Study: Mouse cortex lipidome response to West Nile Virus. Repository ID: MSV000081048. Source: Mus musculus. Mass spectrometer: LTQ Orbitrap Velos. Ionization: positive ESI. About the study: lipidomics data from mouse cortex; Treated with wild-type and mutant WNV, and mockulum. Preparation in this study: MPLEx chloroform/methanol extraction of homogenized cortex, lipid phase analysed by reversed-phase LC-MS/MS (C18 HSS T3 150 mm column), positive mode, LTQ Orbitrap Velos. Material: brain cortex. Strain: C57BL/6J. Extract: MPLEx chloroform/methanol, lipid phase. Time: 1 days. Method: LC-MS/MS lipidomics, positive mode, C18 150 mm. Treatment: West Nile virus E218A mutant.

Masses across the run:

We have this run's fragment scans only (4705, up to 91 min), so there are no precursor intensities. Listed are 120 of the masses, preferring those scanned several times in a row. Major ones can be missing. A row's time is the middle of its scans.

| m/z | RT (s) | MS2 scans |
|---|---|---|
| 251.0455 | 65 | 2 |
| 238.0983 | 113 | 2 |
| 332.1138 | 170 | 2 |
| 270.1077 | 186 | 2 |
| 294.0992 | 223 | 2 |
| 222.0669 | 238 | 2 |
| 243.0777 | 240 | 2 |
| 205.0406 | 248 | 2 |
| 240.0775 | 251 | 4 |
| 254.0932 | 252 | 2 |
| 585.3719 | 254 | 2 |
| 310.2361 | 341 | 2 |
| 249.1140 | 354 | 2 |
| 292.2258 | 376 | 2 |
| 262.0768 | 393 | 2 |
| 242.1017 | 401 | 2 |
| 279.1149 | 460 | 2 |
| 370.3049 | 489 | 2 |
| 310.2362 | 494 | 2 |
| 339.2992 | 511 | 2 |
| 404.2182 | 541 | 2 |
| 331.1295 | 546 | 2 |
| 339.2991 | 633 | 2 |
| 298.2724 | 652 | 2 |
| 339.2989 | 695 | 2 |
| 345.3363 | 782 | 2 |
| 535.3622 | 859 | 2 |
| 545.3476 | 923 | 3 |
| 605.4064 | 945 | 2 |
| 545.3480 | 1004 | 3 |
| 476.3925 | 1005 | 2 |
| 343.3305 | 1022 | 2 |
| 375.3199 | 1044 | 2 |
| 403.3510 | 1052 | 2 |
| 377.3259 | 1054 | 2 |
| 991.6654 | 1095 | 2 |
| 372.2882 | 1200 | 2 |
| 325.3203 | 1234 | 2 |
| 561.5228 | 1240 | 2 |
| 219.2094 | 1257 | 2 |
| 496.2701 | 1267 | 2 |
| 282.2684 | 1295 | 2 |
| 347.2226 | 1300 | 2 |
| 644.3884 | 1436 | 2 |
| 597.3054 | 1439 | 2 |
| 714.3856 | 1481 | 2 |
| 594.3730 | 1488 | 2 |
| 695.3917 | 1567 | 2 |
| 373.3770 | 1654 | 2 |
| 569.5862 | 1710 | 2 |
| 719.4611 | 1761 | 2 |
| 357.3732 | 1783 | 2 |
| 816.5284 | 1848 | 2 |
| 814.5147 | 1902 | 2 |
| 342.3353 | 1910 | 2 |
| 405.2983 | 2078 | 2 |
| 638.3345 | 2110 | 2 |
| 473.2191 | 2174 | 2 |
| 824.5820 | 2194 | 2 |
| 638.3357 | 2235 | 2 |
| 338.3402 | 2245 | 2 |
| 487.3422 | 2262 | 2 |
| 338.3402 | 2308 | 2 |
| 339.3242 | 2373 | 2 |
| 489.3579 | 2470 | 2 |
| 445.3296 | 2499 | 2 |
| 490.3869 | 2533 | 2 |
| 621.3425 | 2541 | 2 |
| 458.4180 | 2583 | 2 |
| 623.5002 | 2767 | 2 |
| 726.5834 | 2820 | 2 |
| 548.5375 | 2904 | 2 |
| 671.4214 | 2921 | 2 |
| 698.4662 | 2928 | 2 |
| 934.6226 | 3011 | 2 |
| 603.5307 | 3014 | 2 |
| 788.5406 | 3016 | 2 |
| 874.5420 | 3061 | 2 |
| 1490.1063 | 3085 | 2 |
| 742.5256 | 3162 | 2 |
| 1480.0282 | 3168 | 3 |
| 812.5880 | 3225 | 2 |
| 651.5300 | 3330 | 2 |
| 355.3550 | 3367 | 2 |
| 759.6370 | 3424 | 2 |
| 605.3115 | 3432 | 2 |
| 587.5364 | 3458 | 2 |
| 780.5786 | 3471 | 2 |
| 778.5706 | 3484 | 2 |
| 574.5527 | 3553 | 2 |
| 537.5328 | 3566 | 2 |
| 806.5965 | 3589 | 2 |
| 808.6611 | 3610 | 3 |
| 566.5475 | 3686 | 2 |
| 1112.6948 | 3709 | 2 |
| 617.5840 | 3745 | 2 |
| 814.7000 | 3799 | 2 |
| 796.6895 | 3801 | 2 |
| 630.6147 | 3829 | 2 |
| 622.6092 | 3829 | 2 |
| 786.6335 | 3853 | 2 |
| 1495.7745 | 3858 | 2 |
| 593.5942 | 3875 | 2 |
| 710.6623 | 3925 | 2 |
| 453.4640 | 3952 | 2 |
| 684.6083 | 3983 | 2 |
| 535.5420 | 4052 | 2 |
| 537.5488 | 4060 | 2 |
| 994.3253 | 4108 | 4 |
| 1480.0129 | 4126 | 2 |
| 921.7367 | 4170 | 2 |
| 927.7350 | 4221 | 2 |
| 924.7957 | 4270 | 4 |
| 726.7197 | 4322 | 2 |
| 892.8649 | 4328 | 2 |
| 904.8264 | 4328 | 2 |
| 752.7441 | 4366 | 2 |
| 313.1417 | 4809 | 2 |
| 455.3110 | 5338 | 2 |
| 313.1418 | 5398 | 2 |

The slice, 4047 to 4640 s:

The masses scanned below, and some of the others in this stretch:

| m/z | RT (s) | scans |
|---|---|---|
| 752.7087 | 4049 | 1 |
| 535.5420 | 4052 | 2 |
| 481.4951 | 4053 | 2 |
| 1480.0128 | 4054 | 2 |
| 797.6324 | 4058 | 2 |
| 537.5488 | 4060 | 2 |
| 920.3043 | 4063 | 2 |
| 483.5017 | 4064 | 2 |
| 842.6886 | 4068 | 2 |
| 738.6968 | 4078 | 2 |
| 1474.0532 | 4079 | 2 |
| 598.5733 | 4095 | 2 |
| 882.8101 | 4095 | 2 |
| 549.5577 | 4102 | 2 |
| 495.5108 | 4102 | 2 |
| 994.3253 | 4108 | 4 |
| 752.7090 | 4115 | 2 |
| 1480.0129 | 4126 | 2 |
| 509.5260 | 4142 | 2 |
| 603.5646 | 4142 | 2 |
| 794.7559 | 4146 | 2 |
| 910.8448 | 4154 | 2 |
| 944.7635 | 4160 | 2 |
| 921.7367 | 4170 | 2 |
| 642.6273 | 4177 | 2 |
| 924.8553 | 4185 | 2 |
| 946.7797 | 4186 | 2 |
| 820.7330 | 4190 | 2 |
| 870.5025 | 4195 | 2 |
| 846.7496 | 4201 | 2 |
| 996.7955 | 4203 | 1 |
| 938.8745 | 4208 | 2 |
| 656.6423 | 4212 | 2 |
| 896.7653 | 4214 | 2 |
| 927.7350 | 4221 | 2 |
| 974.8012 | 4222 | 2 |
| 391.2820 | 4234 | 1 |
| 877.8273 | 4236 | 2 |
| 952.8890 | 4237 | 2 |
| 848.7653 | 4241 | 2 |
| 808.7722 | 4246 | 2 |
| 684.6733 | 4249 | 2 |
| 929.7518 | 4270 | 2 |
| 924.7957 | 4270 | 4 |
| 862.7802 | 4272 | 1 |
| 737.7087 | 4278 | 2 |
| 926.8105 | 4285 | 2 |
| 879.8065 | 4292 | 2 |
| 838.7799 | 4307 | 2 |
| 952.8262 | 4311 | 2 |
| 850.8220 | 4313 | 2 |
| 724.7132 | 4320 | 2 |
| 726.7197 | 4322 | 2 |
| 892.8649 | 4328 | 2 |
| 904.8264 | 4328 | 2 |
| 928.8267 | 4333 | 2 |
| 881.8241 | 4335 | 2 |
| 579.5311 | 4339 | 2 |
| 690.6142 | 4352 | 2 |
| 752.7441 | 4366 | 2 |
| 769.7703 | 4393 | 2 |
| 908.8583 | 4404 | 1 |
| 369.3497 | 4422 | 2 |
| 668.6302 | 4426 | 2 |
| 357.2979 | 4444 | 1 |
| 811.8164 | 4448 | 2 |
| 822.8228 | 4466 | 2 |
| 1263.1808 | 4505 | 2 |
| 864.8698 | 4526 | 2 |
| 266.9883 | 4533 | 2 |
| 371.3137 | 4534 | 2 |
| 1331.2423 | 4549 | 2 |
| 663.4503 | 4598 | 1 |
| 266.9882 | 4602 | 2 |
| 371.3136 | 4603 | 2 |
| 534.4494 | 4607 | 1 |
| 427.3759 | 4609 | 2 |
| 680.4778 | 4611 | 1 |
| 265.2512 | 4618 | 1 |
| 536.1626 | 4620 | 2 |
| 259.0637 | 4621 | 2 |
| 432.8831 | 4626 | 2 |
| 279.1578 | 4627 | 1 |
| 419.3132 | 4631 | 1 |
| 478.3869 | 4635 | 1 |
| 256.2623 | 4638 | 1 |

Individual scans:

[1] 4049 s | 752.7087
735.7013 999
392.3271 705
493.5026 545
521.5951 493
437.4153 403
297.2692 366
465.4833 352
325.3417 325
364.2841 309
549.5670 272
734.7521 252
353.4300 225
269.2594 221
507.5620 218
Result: Best ion formula, uncertain: C47H94NO5+.

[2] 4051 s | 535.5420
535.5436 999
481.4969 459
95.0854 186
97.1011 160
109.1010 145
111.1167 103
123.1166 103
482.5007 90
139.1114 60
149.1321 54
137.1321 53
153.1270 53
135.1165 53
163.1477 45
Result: Best ion formula, uncertain: C36H71O2+. Another ion of the same compound would help confirm this. Estimated probability 0.70.
Peak formulas, by exact mass: 95.0854: C7H11+; 97.1011: C7H13+; 109.1010: C8H13+; 111.1167: C8H15+; 123.1166: C9H15+; 135.1165: C10H15+; 137.1321: C10H17+; 139.1114: C9H15O+; 149.1321: C11H17+; 153.1270: C10H17O+; 163.1477: C12H19+; 481.4969: C32H65O2+ (loss of C4H6); 535.5436: precursor

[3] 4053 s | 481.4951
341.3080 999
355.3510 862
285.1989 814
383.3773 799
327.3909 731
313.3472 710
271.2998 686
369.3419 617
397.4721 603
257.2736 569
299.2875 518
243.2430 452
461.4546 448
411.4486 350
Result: Best ion formula, uncertain: C32H65O2+. This scan alone may not settle the call. Some main peaks are unassigned, so the spectrum may be mixed.

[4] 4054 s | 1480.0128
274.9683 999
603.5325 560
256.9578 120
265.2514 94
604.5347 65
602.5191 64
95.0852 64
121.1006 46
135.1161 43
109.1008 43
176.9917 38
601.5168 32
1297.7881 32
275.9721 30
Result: C81H150NaO17P2+; most likely C81H150O17P2 as [M+Na]+. No structure assigned. Estimated probability 0.74.
Peak formulas, by exact mass: 95.0852: C7H11+; 109.1008: C8H13+; 121.1006: C9H13+; 135.1161: C10H15+; 256.9578: C3H8NaO8P2+; 265.2514: C18H33O+; 274.9683: C3H10NaO9P2+

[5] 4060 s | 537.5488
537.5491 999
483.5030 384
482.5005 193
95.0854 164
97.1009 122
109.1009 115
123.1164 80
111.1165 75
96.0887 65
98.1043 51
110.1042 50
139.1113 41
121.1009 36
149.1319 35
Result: Small ions: 149.1319 C11H17+, 139.1113 C9H15O+, 123.1164 C9H15+, 121.1009 C9H13+, 111.1165 C8H15+, 109.1009 C8H13+, 97.1009 C7H13+, 95.0854 C7H11+. No formula scored well. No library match.

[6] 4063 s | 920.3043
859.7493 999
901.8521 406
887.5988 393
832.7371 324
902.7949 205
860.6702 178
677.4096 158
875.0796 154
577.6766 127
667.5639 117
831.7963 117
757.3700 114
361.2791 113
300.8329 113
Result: Reads as siloxane background ion. This scan alone may not settle the call. Estimated probability 0.93.

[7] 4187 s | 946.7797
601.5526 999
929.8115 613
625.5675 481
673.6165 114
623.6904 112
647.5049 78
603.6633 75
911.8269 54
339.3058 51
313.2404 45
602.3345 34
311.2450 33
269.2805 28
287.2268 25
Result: C61H104NO6+; most likely C61H100O6 as [M+NH4]+. No structure assigned. Estimated probability 0.81.
Peak formulas, by exact mass: 601.5526: C40H73O3+; 625.5675: C46H73+

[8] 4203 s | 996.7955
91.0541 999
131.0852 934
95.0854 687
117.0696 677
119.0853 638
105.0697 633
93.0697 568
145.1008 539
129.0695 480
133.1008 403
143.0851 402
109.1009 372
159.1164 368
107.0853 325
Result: Best ion formula, uncertain: C65H106NO6+.
Peak formulas, by exact mass: 91.0541: C7H7+; 93.0697: C7H9+; 95.0854: C7H11+; 105.0697: C8H9+; 107.0853: C8H11+; 109.1009: C8H13+; 117.0696: C9H9+; 119.0853: C9H11+; 129.0695: C10H9+; 131.0852: C10H11+; 133.1008: C10H13+; 143.0851: C11H11+; 145.1008: C11H13+; 159.1164: C12H15+

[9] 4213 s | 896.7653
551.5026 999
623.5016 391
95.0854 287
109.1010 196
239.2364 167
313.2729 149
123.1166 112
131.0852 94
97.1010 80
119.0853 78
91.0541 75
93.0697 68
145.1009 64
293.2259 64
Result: triacylglycerol; TG 54:6; C57H98O6; [M+NH4]+.
Peak formulas, by exact mass: 91.0541: C7H7+; 93.0697: C7H9+; 95.0854: C7H11+; 97.1010: C7H13+; 109.1010: C8H13+; 119.0853: C9H11+; 123.1166: C9H15+; 131.0852: C10H11+; 145.1009: C11H13+; 239.2364: C16H31O+; 293.2259: C22H29+; 313.2729: C19H37O3+; 551.5026: C35H67O4+; 623.5016: C41H67O4+

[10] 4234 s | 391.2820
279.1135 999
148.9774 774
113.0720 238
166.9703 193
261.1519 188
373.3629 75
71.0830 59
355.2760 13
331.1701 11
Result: Best ion formula, uncertain: C24H39O4+. Some main peaks are unassigned, so the spectrum may be mixed.

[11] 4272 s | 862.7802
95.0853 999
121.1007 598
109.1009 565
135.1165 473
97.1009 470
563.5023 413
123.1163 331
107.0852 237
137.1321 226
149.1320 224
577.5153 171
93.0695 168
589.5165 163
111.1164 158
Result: [M+NH4]+ of TG 51:2, C54H100O6 (rule-based lipid annotation).
Peak formulas, by exact mass: 93.0695: C7H9+; 95.0853: C7H11+; 97.1009: C7H13+; 107.0852: C8H11+; 109.1009: C8H13+; 111.1164: C8H15+; 121.1007: C9H13+; 123.1163: C9H15+; 135.1165: C10H15+; 137.1321: C10H17+; 149.1320: C11H17+; 563.5023: C36H67O4+; 577.5153: C37H69O4+; 589.5165: C38H69O4+

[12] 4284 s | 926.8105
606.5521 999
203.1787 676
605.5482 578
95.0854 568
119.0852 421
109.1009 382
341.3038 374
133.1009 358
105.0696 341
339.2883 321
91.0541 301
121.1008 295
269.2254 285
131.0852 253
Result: Lipid: TG 56:5 (C59H104O6, [M+NH4]+).
Peak formulas, by exact mass: 91.0541: C7H7+; 95.0854: C7H11+; 105.0696: C8H9+; 109.1009: C8H13+; 119.0852: C9H11+; 121.1008: C9H13+; 131.0852: C10H11+; 133.1009: C10H13+; 203.1787: C15H23+; 269.2254: C20H29+; 339.2883: C21H39O3+; 341.3038: C21H41O3+; 605.5482: C39H73O4+

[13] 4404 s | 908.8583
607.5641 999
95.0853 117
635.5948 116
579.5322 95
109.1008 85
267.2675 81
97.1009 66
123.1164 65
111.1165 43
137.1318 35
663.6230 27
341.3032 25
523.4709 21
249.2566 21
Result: triacylglycerol; TG 54:0; C57H110O6; [M+NH4]+.
Peak formulas, by exact mass: 95.0853: C7H11+; 97.1009: C7H13+; 109.1008: C8H13+; 111.1165: C8H15+; 123.1164: C9H15+; 267.2675: C18H35O+; 579.5322: C37H71O4+; 607.5641: C39H75O4+; 635.5948: C41H79O4+

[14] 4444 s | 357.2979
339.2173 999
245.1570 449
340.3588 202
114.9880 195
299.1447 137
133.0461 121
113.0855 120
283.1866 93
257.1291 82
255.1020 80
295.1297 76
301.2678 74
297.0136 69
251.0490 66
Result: Best ion formula, uncertain: C21H41O4+. This scan alone may not settle the call. Some main peaks are unassigned, so the spectrum may be mixed.

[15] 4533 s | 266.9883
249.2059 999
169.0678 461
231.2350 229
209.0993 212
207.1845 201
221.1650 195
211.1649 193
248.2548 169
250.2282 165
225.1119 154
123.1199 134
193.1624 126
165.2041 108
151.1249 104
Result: Reads as inorganic or metal-containing ion. This scan alone may not settle the call. Estimated probability 0.78.

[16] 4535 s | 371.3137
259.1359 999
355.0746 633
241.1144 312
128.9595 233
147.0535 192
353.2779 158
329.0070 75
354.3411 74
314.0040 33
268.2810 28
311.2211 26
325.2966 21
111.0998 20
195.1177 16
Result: The ion is C22H43O4+. This scan alone may not settle the call. Some main peaks are unassigned, so the spectrum may be mixed.

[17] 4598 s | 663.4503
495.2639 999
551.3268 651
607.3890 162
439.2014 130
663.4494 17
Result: Likely Tris(2,4-di-tert-butylphenyl)phosphate, CC(C)(C)c1ccc(OP(=O)(Oc2ccc(C(C)(C)C)cc2C(C)(C)C)Oc2ccc(C(C)(C)C)cc2C(C)(C)C)c(C(C)(C)C)c1 (C42H63O4P, [M+H]+). Estimated probability 0.80.
Peak formulas, by exact mass: 439.2014: C26H32O4P+; 495.2639: C30H40O4P+; 551.3268: C34H48O4P+; 607.3890: C38H56O4P+ (loss of C4H8); 663.4494: precursor
Candidates for C42H63O4P [M+H]+, with the chance of each: 0.80 Tris(2,4-di-tert-butylphenyl)phosphate, CC(C)(C)c1ccc(OP(=O)(Oc2ccc(C(C)(C)C)cc2C(C)(C)C)Oc2ccc(C(C)(C)C)cc2C(C)(C)C)c(C(C)(C)C)c1; 0.04 tris(3,5-ditert-butylphenyl) phosphate, CC(C)(C)c1cc(OP(=O)(Oc2cc(C(C)(C)C)cc(C(C)(C)C)c2)Oc2cc(C(C)(C)C)cc(C(C)(C)C)c2)cc(C(C)(C)C)c1; 0.16 none of these

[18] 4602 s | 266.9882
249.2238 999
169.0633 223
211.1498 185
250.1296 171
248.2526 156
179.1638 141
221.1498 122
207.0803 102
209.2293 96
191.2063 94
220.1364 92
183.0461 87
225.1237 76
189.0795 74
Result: Reads as inorganic or metal-containing ion. This scan alone may not settle the call. Estimated probability 0.78.

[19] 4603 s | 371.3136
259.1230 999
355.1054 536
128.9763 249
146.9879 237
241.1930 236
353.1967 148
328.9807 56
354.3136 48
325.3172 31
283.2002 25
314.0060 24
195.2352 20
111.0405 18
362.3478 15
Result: The ion is C22H43O4+. This scan alone may not settle the call. Some main peaks are unassigned, so the spectrum may be mixed.

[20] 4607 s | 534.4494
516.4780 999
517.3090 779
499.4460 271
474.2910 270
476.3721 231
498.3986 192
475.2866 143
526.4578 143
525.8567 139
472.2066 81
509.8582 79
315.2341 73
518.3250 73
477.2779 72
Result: Best ion formula, uncertain: C33H60NO4+. Some main peaks are unassigned, so the spectrum may be mixed.

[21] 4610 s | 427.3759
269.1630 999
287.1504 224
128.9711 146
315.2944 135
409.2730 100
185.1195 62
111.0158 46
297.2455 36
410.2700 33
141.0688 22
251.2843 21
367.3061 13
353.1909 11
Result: The ion is C26H51O4+. This scan alone may not settle the call. Some main peaks are unassigned, so the spectrum may be mixed.

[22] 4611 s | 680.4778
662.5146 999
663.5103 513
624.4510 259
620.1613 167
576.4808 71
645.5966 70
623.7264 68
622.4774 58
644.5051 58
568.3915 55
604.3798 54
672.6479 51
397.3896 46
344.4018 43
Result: Best ion formula, uncertain: C42H67NO4P+. Another ion of the same compound would help confirm this. Some main peaks are unassigned, so the spectrum may be mixed.

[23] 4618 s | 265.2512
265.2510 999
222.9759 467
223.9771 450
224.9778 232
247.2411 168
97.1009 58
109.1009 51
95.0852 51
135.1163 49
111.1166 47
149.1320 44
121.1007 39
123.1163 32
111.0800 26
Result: The ion is C18H33O+.

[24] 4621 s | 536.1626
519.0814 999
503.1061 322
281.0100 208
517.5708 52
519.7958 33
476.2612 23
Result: Reads as siloxane background ion. This scan alone may not settle the call. Estimated probability 0.93.

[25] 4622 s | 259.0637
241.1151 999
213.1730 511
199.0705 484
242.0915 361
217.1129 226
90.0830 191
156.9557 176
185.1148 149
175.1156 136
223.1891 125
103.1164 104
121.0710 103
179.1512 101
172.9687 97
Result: No formula scored well. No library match.

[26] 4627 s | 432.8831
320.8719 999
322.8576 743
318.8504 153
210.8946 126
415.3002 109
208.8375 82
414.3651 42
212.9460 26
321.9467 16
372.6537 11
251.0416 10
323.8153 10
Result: Reads as inorganic or metal-containing ion. This scan alone may not settle the call. Estimated probability 0.78.

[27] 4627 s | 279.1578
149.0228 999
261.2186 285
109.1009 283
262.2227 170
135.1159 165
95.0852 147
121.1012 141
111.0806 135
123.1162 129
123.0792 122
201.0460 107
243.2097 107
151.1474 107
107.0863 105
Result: C16H23O4+; most likely C16H22O4 as [M+H]+. No structure assigned. Estimated probability 0.82.
Peak formulas, by exact mass: 95.0852: C7H11+; 109.1009: C8H13+; 111.0806: C7H11O+; 121.1012: C9H13+; 123.0792: C8H11O+; 123.1162: C9H15+; 135.1159: C10H15+; 149.0228: C8H5O3+; 151.1474: C11H19+
Candidates for C16H22O4 [M+H]+, with the chance of each: 0.07 Dibutyl phthalate, CCCCOC(=O)c1ccccc1C(=O)OCCCC; 0.04 Octyl hydrogen phthalate, CCCCCCCCOC(=O)c1ccccc1C(=O)O; 0.89 none of these

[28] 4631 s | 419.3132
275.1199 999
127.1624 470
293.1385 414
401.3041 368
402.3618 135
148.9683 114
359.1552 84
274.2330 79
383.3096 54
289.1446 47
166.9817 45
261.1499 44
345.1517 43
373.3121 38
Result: Best ion formula, uncertain: C26H43O4+. Some main peaks are unassigned, so the spectrum may be mixed.

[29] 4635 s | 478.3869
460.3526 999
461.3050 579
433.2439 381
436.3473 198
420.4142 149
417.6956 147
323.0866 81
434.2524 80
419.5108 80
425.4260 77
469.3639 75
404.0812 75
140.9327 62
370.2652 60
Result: Best ion formula, uncertain: C29H52NO4+.

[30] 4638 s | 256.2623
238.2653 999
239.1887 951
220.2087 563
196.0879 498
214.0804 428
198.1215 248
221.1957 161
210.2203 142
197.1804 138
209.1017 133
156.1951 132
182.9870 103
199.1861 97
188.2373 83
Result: Best ion formula, uncertain: C16H34NO+. Some main peaks are unassigned, so the spectrum may be mixed.

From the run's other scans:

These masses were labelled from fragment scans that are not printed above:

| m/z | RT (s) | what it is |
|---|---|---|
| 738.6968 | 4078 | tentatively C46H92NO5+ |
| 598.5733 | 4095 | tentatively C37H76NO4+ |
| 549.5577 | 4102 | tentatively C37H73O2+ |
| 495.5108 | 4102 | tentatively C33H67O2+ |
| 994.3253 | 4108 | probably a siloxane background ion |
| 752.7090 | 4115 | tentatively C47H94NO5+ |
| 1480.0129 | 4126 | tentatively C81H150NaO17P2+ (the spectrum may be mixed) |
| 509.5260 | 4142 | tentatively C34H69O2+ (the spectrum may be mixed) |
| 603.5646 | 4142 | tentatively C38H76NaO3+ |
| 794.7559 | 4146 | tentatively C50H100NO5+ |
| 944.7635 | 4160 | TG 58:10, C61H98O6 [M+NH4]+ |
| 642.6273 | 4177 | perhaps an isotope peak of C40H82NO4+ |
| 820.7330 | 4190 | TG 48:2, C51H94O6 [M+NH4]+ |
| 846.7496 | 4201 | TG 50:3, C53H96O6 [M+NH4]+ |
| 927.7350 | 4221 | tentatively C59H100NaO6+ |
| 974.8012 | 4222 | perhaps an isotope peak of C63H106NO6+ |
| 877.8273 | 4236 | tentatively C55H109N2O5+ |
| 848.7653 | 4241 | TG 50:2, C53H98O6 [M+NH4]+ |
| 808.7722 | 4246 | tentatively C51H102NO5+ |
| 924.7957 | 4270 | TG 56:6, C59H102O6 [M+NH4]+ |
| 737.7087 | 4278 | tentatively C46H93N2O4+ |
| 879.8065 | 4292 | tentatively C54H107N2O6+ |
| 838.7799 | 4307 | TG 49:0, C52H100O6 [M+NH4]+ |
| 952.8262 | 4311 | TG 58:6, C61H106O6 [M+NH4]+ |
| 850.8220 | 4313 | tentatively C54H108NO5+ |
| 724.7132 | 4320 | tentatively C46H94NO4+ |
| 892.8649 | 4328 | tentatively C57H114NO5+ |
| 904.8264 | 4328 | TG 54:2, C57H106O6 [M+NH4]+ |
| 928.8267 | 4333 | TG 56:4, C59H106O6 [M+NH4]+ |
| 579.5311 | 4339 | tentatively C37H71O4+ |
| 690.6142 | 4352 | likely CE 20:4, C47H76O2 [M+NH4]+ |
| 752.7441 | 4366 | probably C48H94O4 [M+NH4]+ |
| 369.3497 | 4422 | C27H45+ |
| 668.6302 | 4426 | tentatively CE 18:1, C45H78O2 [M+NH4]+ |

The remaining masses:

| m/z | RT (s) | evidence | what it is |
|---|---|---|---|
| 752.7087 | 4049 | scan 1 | tentatively C47H94NO5+ |
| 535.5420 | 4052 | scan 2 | tentatively C36H71O2+ |
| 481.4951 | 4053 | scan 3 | tentatively C32H65O2+ (the spectrum may be mixed) |
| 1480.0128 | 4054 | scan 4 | probably C81H150O17P2 [M+Na]+ |
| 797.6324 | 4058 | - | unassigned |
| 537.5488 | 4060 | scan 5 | unassigned |
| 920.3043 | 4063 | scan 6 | probably a siloxane background ion |
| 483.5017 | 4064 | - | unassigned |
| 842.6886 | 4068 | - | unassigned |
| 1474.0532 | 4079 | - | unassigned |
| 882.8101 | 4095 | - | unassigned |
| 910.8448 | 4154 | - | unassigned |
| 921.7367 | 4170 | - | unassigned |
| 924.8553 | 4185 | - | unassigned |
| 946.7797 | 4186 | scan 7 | probably C61H100O6 [M+NH4]+ |
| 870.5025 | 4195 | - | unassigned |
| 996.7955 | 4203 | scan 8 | tentatively C65H106NO6+ |
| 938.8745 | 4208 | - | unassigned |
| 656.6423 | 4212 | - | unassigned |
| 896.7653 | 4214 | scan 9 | TG 54:6, C57H98O6 [M+NH4]+ |
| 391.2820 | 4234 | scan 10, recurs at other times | tentatively C24H39O4+ (the spectrum may be mixed) (perhaps background, or a peak's tail) |
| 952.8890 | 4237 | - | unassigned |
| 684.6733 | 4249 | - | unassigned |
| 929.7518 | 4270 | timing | probably [M+Na]+ of the molecule that gives 924.7957 (TG 56:6) |
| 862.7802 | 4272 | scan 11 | TG 51:2, C54H100O6 [M+NH4]+ |
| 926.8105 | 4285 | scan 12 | TG 56:5, C59H104O6 [M+NH4]+ |
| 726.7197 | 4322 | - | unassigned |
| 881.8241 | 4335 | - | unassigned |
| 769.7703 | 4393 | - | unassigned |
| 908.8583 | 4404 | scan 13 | TG 54:0, C57H110O6 [M+NH4]+ |
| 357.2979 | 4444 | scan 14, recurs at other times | tentatively C21H41O4+ (the spectrum may be mixed) (perhaps background, or a peak's tail) |
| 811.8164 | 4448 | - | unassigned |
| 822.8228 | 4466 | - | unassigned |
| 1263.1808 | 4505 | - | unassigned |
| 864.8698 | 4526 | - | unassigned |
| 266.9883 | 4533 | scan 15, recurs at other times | probably an inorganic or metal-containing ion (perhaps background, or a peak's tail) |
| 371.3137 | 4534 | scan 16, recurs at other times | probably C22H43O4+ (the spectrum may be mixed) (perhaps background, or a peak's tail) |
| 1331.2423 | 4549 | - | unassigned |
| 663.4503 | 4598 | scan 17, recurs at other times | likely Tris(2,4-di-tert-butylphenyl)phosphate, C42H63O4P [M+H]+, usually a lab contaminant (perhaps background, or a peak's tail) |
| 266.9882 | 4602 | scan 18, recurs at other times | probably an inorganic or metal-containing ion (perhaps background, or a peak's tail) |
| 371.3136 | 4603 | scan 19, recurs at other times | probably C22H43O4+ (the spectrum may be mixed) (perhaps background, or a peak's tail) |
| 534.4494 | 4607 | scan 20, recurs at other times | tentatively C33H60NO4+ (the spectrum may be mixed) (perhaps background, or a peak's tail) |
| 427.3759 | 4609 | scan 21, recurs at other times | probably C26H51O4+ (the spectrum may be mixed) (perhaps background, or a peak's tail) |
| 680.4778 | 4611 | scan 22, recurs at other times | tentatively C42H67NO4P+ (the spectrum may be mixed) (perhaps background, or a peak's tail) |
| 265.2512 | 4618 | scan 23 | probably C18H33O+ |
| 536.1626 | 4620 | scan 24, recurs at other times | probably a siloxane background ion (perhaps background, or a peak's tail) |
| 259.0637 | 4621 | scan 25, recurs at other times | unassigned (perhaps background, or a peak's tail) |
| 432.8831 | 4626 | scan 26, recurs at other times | probably an inorganic or metal-containing ion (perhaps background, or a peak's tail) |
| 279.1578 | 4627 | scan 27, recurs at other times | probably C16H22O4 [M+H]+ (perhaps background, or a peak's tail) |
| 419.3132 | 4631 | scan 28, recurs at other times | tentatively C26H43O4+ (the spectrum may be mixed) (perhaps background, or a peak's tail) |
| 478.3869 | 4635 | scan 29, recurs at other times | tentatively C29H52NO4+ (perhaps background, or a peak's tail) |
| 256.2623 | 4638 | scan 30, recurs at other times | tentatively C16H34NO+ (the spectrum may be mixed) (perhaps background, or a peak's tail) |

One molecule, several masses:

- At 4270 s, 2 masses probably come from one molecule, TG 56:6 (C59H102O6): 924.7957 [M+NH4]+ and 929.7518 [M+Na]+.